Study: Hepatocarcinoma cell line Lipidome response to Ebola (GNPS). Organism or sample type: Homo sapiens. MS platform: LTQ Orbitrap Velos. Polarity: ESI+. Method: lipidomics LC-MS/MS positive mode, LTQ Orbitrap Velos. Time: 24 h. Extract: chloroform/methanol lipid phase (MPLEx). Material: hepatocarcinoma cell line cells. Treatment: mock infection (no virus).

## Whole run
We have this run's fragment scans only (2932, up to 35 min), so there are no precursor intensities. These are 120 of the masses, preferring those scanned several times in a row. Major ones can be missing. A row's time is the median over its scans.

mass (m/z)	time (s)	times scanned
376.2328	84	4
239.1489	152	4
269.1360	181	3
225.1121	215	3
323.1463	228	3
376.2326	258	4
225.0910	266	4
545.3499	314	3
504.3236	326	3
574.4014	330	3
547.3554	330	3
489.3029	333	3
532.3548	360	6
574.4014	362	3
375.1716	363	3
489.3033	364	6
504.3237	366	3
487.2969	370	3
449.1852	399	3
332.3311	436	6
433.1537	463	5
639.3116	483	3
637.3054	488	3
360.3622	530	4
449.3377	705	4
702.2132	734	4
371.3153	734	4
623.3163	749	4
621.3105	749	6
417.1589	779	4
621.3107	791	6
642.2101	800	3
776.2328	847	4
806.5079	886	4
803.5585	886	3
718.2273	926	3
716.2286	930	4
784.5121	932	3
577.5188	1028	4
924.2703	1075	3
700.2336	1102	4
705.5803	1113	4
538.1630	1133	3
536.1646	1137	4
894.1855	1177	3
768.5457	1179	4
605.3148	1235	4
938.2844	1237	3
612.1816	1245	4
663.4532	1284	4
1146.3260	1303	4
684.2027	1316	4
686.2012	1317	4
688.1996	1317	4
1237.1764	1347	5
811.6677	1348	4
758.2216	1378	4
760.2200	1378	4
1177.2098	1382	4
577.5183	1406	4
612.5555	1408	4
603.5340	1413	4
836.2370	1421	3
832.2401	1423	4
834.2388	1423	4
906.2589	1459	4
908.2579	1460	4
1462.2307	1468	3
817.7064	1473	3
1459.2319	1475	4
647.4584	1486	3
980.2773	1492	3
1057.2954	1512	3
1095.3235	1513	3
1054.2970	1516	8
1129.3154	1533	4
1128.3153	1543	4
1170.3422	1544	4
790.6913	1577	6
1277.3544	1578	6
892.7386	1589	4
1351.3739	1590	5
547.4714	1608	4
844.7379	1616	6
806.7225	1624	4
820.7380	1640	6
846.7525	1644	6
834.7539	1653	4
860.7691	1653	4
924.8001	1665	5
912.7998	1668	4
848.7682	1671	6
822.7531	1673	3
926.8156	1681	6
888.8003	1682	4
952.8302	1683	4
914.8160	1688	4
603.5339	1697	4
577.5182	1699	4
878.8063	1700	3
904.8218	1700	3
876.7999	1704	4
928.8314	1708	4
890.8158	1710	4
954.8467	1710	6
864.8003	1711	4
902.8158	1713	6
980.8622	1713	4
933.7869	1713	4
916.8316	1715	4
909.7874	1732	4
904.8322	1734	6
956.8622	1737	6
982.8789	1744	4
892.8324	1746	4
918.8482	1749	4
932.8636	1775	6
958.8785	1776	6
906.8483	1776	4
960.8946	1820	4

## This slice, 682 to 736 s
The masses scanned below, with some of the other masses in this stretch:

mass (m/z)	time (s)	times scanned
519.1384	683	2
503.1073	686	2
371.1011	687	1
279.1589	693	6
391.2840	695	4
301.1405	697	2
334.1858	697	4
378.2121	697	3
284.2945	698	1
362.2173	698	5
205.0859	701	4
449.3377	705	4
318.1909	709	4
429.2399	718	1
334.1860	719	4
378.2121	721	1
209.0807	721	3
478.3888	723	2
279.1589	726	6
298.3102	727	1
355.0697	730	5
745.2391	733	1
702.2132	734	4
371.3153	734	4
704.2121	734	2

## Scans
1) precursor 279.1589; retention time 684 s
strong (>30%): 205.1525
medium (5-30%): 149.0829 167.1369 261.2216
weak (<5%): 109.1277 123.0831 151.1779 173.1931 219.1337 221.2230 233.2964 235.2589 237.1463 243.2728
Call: Ion formula probably C16H23O4+. This scan alone may not settle the call. Some main peaks are unassigned, so the spectrum may be mixed.

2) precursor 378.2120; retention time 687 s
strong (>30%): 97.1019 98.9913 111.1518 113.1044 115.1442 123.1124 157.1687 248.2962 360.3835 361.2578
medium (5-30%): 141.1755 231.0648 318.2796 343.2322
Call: Small ions: 97.1019 C7H13+. No formula scored well. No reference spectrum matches.

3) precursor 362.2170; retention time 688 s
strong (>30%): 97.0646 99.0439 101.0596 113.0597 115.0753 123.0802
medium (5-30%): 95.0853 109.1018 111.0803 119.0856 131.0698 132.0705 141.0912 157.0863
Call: Ion formula probably C17H32NO7+.
Annotated peaks:
  157.0863: C8H13O3+
  141.0912: C8H13O2+
  131.0698: C6H11O3+
  123.0802: C8H11O+
  119.0856: C9H11+
  115.0753: C6H11O2+
  113.0597: C6H9O2+
  111.0803: C7H11O+
  109.1018: C8H13+
  101.0596: C5H9O2+
  99.0439: C5H7O2+
  97.0646: C6H9O+
  95.0853: C7H11+

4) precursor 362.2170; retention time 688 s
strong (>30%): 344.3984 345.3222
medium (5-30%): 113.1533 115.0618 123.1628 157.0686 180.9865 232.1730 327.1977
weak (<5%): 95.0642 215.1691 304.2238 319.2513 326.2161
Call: Composition C17H32NO7+; not identified further. This scan alone may not settle the call. Some main peaks are unassigned, so the spectrum may be mixed.

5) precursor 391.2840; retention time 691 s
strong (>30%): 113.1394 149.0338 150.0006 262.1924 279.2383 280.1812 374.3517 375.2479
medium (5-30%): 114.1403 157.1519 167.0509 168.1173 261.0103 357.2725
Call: Ion formula probably C24H39O4+. This scan alone may not settle the call. Some main peaks are unassigned, so the spectrum may be mixed.

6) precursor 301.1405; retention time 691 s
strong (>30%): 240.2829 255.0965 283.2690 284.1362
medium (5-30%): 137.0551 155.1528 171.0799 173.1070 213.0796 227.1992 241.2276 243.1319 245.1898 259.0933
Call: Composition C16H22NaO4+; not identified further. This ion alone may not settle the call. Some main peaks are unassigned, so the spectrum may be mixed.

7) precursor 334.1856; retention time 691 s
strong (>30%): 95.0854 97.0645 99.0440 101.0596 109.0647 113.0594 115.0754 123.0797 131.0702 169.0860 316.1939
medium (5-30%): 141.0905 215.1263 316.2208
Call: Tentative formulas, best first: C15H28NO7+, score 0.62. Under C15H28NO7+: assigned ions: 169.0860 C9H13O3+, 141.0905 C8H13O2+, 131.0702 C6H11O3+, 123.0797 C8H11O+, 115.0754 C6H11O2+, 113.0594 C6H9O2+, 109.0647 C7H9O+, 101.0596 C5H9O2+, 99.0440 C5H7O2+, 97.0645 C6H9O+, 95.0854 C7H11+. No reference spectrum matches.

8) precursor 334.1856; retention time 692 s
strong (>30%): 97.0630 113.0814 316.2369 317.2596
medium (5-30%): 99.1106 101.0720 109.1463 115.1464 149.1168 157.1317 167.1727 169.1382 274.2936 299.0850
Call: Ion formula probably C15H28NO7+. This scan alone may not settle the call. Some main peaks are unassigned, so the spectrum may be mixed.

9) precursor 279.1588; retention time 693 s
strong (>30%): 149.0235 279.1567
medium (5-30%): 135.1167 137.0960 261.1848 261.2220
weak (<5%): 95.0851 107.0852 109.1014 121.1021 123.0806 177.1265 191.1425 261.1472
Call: Ion C16H23O4+, likely [M+H]+ of C16H22O4; structure open. Likely class: Benzene and substituted derivatives.
Annotated peaks:
  279.1567: C16H23O4+ precursor
  149.0235: C8H5O3+
  137.0960: C9H13O+
  135.1167: C10H15+
  123.0806: C8H11O+

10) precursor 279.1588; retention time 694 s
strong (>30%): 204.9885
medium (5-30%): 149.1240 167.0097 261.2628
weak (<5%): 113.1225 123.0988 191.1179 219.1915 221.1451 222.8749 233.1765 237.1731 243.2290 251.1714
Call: Composition C16H23O4+; not identified further. This scan alone may not settle the call. Some main peaks are unassigned, so the spectrum may be mixed.

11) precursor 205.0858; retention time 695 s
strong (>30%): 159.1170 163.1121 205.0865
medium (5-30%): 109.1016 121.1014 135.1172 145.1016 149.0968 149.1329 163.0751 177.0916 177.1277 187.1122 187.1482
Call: Ion formula probably C12H13O3+. This scan alone may not settle the call.

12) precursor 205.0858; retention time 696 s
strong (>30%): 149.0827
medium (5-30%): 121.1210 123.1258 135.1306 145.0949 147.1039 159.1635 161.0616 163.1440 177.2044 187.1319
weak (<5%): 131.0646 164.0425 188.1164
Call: Ion formula probably C12H13O3+. This scan alone may not settle the call. Some main peaks are unassigned, so the spectrum may be mixed.

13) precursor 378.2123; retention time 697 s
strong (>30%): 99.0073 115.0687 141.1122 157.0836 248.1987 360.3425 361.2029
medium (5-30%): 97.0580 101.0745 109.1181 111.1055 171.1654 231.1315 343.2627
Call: Small ions: 99.0073 C4H3O3+. No formula scored well. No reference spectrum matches.

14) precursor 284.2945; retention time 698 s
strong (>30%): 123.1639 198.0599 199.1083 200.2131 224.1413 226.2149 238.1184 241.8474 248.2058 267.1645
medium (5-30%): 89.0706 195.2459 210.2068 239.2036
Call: Ion formula probably C18H38NO+.

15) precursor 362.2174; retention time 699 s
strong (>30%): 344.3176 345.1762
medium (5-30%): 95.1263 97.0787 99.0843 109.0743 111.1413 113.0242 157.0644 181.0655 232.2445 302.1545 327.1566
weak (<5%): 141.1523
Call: Composition C17H32NO7+; not identified further. This scan alone may not settle the call.

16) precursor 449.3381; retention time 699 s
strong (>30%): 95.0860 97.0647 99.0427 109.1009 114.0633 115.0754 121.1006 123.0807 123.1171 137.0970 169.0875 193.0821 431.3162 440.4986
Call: Ion formula probably C26H45N2O4+. This scan alone may not settle the call.
Annotated peaks:
  137.0970: C9H13O+
  123.1171: C9H15+
  123.0807: C8H11O+
  121.1006: C9H13+
  115.0754: C6H11O2+
  109.1009: C8H13+
  97.0647: C6H9O+
  95.0860: C7H11+

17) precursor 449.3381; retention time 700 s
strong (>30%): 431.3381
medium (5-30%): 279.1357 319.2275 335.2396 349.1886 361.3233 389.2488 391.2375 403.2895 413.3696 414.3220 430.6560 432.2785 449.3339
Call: Ion formula probably C26H45N2O4+. This scan alone may not settle the call. Some main peaks are unassigned, so the spectrum may be mixed.

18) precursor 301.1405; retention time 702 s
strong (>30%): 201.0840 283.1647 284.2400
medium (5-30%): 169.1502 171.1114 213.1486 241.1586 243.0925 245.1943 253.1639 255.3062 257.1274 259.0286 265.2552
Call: Ion formula probably C16H22NaO4+. Some main peaks are unassigned, so the spectrum may be mixed.

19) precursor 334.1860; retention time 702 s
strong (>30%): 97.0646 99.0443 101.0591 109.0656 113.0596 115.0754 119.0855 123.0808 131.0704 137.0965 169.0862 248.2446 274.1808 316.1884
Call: Composition C15H28NO7+; not identified further. This scan alone may not settle the call.
Annotated peaks:
  169.0862: C9H13O3+
  137.0965: C9H13O+
  131.0704: C6H11O3+
  123.0808: C8H11O+
  119.0855: C9H11+
  115.0754: C6H11O2+
  113.0596: C6H9O2+
  109.0656: C7H9O+
  101.0591: C5H9O2+
  99.0443: C5H7O2+
  97.0646: C6H9O+

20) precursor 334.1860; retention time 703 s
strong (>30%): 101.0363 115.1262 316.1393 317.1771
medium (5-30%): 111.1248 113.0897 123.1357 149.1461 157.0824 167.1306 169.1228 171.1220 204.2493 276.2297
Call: Composition C15H28NO7+; not identified further. This scan alone may not settle the call. Some main peaks are unassigned, so the spectrum may be mixed.

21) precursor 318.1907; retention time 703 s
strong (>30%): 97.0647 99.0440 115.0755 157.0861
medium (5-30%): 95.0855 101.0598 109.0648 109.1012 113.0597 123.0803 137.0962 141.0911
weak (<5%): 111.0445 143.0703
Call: Ion C15H28NO6+, likely [M+NH4]+ of C15H24O6; structure open.
Structure candidates for C15H24O6 [M+NH4]+, most likely first:
  CC=COC1C(C2COC(C)(C)O2)OC2OC(C)(C)OC21 11%
  other 89%
Annotated peaks:
  157.0861: C8H13O3+
  143.0703: C7H11O3+
  141.0911: C8H13O2+
  137.0962: C9H13O+
  123.0803: C8H11O+
  115.0755: C6H11O2+
  113.0597: C6H9O2+
  111.0445: C6H7O2+
  109.1012: C8H13+
  109.0648: C7H9O+
  101.0598: C5H9O2+
  99.0440: C5H7O2+
  97.0647: C6H9O+
  95.0855: C7H11+

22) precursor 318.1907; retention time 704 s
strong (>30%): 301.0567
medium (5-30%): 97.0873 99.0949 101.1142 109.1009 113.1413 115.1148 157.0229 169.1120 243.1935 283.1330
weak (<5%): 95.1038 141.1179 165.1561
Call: Composition C15H28NO6+; not identified further. This scan alone may not settle the call. Some main peaks are unassigned, so the spectrum may be mixed.

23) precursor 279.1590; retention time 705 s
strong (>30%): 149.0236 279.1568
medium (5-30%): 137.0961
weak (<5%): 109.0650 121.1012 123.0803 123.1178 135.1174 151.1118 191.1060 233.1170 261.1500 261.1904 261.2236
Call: Ion C16H23O4+, likely [M+H]+ of C16H22O4; structure open. Likely class: Benzene and substituted derivatives.
Annotated peaks:
  279.1568: C16H23O4+ precursor
  233.1170: C14H17O3+ (loss of C2H6O)
  191.1060: C12H15O2+ (loss of C4H8O2)
  151.1118: C10H15O+
  149.0236: C8H5O3+
  137.0961: C9H13O+
  123.1178: C9H15+
  123.0803: C8H11O+
  121.1012: C9H13+

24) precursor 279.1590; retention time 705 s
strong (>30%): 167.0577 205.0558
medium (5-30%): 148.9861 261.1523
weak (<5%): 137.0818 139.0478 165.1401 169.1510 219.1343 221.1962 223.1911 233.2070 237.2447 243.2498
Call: Composition C16H23O4+; not identified further. This scan alone may not settle the call. Some main peaks are unassigned, so the spectrum may be mixed.

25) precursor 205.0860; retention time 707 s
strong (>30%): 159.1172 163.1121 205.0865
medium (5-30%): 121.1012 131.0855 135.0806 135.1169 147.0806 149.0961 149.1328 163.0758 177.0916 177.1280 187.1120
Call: Ion formula probably C12H13O3+. This scan alone may not settle the call.

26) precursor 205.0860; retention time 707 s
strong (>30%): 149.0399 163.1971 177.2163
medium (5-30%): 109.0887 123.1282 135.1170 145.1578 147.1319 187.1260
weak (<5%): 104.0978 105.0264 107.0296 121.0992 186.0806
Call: Ion formula probably C12H13O3+. This scan alone may not settle the call. Some main peaks are unassigned, so the spectrum may be mixed.

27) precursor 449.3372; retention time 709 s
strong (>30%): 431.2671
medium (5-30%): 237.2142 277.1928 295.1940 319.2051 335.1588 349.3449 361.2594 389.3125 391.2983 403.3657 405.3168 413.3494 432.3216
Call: Ion formula probably C26H45N2O4+. This scan alone may not settle the call. Some main peaks are unassigned, so the spectrum may be mixed.

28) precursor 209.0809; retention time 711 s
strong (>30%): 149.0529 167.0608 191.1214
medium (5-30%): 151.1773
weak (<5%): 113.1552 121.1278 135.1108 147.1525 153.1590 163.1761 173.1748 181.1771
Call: Composition C11H13O4+; not identified further. This scan alone may not settle the call. Some main peaks are unassigned, so the spectrum may be mixed.

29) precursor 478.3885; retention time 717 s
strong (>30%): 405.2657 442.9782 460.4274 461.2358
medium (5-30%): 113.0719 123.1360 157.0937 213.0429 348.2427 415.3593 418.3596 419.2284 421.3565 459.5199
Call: Ion formula probably C29H52NO4+. Some main peaks are unassigned, so the spectrum may be mixed.

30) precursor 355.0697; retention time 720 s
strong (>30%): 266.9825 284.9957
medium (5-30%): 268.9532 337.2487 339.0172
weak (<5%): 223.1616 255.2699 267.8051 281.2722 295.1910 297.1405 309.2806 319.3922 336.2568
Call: Likely siloxane background ion. This scan alone may not settle the call.

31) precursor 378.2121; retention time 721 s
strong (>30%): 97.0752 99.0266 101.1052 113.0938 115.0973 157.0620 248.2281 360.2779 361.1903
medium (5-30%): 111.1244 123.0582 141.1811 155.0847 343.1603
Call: No formula scored well. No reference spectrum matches.

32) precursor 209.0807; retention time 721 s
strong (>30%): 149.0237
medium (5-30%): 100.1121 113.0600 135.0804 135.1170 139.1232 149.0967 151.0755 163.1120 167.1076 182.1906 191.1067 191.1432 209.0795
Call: Ion formula probably C11H13O4+.
Annotated peaks:
  209.0795: C11H13O4+ precursor
  151.0755: C9H11O2+ (loss of C2H2O2)
  149.0237: C8H5O3+ (loss of C3H8O)
  135.0804: C9H11O+ (loss of C2H2O3)
  113.0600: C6H9O2+ (loss of C5H4O2)

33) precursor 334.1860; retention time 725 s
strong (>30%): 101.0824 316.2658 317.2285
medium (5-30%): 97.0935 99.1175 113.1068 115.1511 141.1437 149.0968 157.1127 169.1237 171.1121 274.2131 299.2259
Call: Small ions: 149.0968 C10H13O+, 101.0824 C3H9N4+, 99.1175 C7H15+. No formula scored well. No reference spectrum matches.

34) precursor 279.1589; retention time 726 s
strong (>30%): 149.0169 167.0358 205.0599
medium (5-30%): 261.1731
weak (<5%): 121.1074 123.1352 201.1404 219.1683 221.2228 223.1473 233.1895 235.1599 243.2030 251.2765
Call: Composition C16H23O4+; not identified further. This scan alone may not settle the call. Some main peaks are unassigned, so the spectrum may be mixed.

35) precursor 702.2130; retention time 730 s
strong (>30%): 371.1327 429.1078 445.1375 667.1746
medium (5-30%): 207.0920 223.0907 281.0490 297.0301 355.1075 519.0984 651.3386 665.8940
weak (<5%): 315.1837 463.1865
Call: Likely siloxane background ion. This scan alone may not settle the call.

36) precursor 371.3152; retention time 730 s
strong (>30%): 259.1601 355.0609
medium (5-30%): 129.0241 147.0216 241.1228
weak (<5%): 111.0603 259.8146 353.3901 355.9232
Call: Ion formula probably C22H43O4+. This scan alone may not settle the call. Some main peaks are unassigned, so the spectrum may be mixed.

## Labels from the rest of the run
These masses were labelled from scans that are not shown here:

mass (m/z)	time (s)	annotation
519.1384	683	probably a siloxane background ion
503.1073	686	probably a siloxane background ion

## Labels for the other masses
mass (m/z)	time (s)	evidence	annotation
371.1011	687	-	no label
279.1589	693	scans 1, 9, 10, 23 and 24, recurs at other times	probably C16H22O4 [M+H]+ (perhaps background, or a peak's tail)
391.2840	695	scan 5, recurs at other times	tentatively C24H39O4+ (the spectrum may be mixed) (perhaps background, or a peak's tail)
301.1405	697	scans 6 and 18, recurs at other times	probably C16H22NaO4+ (the spectrum may be mixed) (perhaps background, or a peak's tail)
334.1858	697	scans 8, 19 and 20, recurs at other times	tentatively C15H28NO7+ (the spectrum may be mixed) (perhaps background, or a peak's tail)
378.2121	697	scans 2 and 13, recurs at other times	no label (perhaps background, or a peak's tail)
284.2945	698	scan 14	tentatively C18H38NO+
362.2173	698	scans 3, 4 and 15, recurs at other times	tentatively C17H32NO7+ (perhaps background, or a peak's tail)
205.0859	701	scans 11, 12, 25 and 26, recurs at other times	tentatively C12H13O3+ (perhaps background, or a peak's tail)
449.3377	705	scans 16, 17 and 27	tentatively C26H45N2O4+
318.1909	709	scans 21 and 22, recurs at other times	probably C15H24O6 [M+NH4]+ (perhaps background, or a peak's tail)
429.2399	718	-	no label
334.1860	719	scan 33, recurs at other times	no label (perhaps background, or a peak's tail)
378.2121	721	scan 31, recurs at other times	no label (perhaps background, or a peak's tail)
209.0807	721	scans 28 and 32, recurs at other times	probably C11H13O4+ (the spectrum may be mixed) (perhaps background, or a peak's tail)
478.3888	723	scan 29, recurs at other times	tentatively C29H52NO4+ (the spectrum may be mixed) (perhaps background, or a peak's tail)
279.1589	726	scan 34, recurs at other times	probably C16H23O4+ (the spectrum may be mixed) (perhaps background, or a peak's tail)
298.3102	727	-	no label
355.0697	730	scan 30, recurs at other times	probably a siloxane background ion (perhaps background, or a peak's tail)
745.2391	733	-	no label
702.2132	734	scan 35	probably a siloxane background ion
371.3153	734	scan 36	tentatively C22H43O4+ (the spectrum may be mixed)
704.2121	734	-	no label